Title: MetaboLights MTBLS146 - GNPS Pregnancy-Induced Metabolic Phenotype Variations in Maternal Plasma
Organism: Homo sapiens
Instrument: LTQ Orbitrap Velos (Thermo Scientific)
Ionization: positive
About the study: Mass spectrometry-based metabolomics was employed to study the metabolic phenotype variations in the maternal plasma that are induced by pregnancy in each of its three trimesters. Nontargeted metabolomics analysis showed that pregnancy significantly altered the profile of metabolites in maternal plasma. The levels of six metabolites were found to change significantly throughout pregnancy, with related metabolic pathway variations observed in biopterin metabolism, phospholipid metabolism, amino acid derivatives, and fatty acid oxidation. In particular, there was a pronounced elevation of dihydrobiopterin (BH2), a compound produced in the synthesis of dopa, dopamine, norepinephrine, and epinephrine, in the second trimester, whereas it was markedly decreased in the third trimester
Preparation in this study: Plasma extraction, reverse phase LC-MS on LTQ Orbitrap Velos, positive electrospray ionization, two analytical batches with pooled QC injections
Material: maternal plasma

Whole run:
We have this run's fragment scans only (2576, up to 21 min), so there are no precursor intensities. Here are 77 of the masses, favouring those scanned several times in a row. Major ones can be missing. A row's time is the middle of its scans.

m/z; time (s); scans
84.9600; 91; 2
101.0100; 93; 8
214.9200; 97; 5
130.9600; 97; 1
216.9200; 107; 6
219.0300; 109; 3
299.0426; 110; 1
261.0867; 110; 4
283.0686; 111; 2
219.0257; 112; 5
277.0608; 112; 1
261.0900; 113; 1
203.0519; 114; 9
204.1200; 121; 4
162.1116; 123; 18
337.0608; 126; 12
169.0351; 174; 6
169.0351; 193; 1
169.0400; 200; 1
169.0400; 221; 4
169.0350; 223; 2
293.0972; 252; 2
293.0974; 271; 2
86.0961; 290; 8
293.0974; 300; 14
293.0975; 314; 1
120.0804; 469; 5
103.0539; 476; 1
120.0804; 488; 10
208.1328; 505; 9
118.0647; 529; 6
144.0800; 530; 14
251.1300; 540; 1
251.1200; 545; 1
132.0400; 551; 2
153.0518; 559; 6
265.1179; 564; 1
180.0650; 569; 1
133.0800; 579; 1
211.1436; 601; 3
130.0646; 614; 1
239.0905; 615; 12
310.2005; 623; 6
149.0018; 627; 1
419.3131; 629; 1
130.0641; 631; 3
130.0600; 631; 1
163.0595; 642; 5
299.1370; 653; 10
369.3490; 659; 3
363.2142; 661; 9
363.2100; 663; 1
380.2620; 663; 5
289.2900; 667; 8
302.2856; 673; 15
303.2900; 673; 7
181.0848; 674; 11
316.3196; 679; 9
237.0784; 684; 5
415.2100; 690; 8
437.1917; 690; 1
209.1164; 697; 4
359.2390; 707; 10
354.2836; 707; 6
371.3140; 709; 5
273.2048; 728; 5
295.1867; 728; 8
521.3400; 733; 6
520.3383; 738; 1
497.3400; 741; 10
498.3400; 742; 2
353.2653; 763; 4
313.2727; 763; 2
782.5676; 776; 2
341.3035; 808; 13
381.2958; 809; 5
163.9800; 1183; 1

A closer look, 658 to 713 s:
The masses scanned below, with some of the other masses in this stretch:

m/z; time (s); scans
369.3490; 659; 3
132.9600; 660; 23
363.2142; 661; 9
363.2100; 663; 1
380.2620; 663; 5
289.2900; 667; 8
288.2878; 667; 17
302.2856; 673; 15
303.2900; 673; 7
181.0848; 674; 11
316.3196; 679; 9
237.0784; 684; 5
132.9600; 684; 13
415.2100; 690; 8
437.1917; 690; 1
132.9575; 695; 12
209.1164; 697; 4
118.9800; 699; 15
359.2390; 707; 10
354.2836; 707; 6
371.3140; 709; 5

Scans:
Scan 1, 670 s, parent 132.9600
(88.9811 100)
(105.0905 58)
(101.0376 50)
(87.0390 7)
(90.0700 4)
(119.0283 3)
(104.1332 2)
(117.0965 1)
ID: Reads as inorganic or metal-containing ion. This scan alone may not settle the call. Estimated probability 0.78.

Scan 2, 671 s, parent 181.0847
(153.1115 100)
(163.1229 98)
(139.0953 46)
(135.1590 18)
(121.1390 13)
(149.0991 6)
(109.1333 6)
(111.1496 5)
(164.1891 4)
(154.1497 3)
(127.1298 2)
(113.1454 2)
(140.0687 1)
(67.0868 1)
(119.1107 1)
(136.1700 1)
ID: Best ion formula, uncertain: C10H13O3+. This scan alone may not settle the call. Much of the strong signal is not assigned to this ion.

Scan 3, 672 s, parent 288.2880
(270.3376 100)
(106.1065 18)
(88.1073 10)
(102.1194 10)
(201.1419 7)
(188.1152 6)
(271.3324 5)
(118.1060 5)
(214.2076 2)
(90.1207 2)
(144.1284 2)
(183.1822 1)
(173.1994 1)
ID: Best ion formula, uncertain: C17H38NO2+. This scan alone may not settle the call. Much of the strong signal is not assigned to this ion.

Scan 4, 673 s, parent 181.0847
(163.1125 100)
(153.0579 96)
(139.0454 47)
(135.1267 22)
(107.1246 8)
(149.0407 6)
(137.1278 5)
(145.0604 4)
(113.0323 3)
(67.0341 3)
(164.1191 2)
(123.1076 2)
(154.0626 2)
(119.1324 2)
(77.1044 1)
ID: Best ion formula, uncertain: C10H13O3+. This scan alone may not settle the call. Much of the strong signal is not assigned to this ion.

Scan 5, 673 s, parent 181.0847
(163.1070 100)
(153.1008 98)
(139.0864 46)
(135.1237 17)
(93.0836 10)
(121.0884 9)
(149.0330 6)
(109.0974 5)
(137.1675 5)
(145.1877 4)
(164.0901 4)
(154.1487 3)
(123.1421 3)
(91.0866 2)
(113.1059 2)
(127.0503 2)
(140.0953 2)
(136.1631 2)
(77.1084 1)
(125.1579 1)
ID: Best ion formula, uncertain: C10H13O3+. This scan alone may not settle the call. Much of the strong signal is not assigned to this ion.

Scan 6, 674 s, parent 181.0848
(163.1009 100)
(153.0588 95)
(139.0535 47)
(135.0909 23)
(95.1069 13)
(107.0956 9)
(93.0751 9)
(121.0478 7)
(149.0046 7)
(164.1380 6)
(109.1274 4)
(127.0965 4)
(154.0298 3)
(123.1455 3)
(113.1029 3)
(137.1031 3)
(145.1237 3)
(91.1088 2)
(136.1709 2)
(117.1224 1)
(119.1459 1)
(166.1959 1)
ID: Best ion formula, uncertain: C10H13O3+. This scan alone may not settle the call. Much of the strong signal is not assigned to this ion.

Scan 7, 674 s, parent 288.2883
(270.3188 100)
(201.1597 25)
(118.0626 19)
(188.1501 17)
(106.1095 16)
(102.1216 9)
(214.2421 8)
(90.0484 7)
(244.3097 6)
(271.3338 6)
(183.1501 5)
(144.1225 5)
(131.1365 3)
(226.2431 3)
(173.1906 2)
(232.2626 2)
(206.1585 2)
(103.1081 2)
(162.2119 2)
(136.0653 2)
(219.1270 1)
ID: Best ion formula, uncertain: C17H38NO2+. This scan alone may not settle the call. Much of the strong signal is not assigned to this ion.

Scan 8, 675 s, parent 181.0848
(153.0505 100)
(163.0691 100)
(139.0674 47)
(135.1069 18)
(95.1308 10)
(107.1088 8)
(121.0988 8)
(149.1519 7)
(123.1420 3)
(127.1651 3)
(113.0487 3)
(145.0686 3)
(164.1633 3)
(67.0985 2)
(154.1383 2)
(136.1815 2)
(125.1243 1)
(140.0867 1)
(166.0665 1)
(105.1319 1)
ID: Best ion formula, uncertain: C10H13O3+. This scan alone may not settle the call. Much of the strong signal is not assigned to this ion.

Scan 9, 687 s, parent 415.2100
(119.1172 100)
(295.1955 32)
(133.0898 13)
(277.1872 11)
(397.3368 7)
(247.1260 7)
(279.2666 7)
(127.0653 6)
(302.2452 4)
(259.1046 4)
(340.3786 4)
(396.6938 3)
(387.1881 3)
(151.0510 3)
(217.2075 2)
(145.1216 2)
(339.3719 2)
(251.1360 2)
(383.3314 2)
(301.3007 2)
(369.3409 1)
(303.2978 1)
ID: Best ion formula, uncertain: C22H32NaO6+. This scan alone may not settle the call. Much of the strong signal is not assigned to this ion.

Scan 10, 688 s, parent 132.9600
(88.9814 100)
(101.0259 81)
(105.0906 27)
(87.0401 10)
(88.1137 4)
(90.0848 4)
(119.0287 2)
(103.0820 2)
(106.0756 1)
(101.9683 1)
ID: Reads as inorganic or metal-containing ion. This scan alone may not settle the call. Estimated probability 0.78.

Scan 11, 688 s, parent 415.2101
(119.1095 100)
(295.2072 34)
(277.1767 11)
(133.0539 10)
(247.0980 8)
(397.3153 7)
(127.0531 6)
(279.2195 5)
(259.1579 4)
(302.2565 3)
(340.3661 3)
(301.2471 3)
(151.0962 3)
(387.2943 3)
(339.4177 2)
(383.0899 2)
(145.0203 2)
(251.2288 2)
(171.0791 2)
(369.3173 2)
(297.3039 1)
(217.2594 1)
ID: Best ion formula, uncertain: C24H31O6+. This scan alone may not settle the call. Much of the strong signal is not assigned to this ion.

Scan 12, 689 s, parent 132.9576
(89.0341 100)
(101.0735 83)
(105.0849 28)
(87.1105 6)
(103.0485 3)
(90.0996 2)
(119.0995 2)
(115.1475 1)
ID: Reads as inorganic or metal-containing ion. This scan alone may not settle the call. Estimated probability 0.73.

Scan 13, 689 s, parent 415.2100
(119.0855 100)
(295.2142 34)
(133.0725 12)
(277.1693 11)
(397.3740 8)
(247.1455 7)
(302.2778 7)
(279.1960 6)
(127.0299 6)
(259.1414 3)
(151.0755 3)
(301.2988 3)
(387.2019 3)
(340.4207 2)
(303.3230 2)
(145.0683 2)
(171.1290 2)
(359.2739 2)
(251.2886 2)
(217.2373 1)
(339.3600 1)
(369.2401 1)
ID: Best ion formula, uncertain: C24H31O6+. This scan alone may not settle the call. Estimated probability 0.78.
Fragment ions: 279.1960 C17H27O3+ loss of C7H4O3 | 119.0855 C9H11+

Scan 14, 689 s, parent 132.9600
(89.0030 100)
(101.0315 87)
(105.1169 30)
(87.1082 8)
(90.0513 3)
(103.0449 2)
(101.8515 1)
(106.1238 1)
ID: Reads as inorganic or metal-containing ion. This scan alone may not settle the call. Estimated probability 0.78.

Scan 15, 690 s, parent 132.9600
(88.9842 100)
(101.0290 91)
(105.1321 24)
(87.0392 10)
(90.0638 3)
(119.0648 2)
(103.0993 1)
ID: Reads as inorganic or metal-containing ion. This scan alone may not settle the call. Estimated probability 0.78.

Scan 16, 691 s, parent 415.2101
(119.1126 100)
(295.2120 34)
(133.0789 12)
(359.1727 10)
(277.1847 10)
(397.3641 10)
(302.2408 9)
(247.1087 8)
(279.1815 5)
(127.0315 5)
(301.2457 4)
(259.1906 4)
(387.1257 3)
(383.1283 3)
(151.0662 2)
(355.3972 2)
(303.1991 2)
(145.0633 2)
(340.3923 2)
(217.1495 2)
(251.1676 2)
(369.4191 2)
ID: Best ion formula, uncertain: C24H31O6+. This scan alone may not settle the call. Much of the strong signal is not assigned to this ion.

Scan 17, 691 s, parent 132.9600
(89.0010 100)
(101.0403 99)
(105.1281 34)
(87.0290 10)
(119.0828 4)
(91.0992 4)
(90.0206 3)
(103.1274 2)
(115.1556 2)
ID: Reads as inorganic or metal-containing ion. This scan alone may not settle the call. Estimated probability 0.78.

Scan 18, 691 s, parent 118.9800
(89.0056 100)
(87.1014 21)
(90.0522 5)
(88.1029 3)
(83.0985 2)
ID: Reads as inorganic or metal-containing ion. This scan alone may not settle the call. Estimated probability 0.78.

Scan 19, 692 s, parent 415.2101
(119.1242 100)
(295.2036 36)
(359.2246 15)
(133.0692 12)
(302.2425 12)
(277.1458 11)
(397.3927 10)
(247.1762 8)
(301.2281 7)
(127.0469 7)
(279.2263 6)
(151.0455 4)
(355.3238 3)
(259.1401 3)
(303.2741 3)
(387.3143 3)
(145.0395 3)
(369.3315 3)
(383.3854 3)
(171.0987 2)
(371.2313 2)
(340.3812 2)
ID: Best ion formula, uncertain: C24H31O6+. This scan alone may not settle the call. Much of the strong signal is not assigned to this ion.

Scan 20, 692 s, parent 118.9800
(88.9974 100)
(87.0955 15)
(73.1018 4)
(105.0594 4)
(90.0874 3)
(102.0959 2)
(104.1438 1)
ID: Reads as inorganic or metal-containing ion. This scan alone may not settle the call. Estimated probability 0.78.

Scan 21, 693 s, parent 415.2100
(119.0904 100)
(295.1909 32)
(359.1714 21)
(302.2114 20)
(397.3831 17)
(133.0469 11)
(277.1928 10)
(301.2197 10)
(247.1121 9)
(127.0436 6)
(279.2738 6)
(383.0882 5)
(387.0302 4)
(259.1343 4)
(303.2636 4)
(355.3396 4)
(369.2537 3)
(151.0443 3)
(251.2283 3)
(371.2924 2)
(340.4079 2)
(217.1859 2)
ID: Best ion formula, uncertain: C24H31O6+. This scan alone may not settle the call.

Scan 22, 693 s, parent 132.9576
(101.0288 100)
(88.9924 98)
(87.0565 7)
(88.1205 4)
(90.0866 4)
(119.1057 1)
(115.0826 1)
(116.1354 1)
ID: Reads as inorganic or metal-containing ion. This scan alone may not settle the call. Estimated probability 0.64.

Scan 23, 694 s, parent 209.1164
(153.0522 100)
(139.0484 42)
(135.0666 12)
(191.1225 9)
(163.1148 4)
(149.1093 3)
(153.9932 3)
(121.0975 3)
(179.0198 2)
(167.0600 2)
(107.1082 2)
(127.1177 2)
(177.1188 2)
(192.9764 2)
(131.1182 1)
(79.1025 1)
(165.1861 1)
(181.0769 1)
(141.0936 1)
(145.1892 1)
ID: Best ion formula, uncertain: C12H17O3+. This scan alone may not settle the call. Much of the strong signal is not assigned to this ion.

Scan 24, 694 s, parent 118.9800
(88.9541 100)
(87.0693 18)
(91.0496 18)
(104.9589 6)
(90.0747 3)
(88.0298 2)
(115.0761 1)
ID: Reads as inorganic or metal-containing ion. This scan alone may not settle the call. Estimated probability 0.78.

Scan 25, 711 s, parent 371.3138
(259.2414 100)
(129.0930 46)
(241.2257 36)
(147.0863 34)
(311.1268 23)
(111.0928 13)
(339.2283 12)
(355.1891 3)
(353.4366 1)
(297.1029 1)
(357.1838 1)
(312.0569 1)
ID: Best ion formula, uncertain: C22H43O4+. This scan alone may not settle the call. Much of the strong signal is not assigned to this ion.

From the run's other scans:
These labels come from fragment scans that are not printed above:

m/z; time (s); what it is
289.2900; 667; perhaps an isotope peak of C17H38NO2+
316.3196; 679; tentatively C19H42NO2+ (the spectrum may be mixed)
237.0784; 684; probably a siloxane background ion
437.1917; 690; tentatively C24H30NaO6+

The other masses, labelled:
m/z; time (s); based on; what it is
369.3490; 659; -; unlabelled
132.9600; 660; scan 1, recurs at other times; probably an inorganic or metal-containing ion (perhaps background, or a peak's tail)
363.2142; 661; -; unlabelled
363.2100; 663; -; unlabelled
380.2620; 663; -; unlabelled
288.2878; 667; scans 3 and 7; tentatively C17H38NO2+ (the spectrum may be mixed)
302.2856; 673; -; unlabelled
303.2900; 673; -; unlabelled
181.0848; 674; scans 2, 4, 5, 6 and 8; tentatively C10H13O3+ (the spectrum may be mixed)
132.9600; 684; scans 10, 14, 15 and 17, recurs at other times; probably an inorganic or metal-containing ion (perhaps background, or a peak's tail)
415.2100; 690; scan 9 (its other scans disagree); tentatively C22H32NaO6+ (the spectrum may be mixed)
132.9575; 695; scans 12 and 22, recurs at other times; probably an inorganic or metal-containing ion (perhaps background, or a peak's tail)
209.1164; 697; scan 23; tentatively C12H17O3+ (the spectrum may be mixed)
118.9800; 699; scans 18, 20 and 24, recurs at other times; probably an inorganic or metal-containing ion (perhaps background, or a peak's tail)
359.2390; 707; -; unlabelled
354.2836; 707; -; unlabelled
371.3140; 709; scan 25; tentatively C22H43O4+ (the spectrum may be mixed)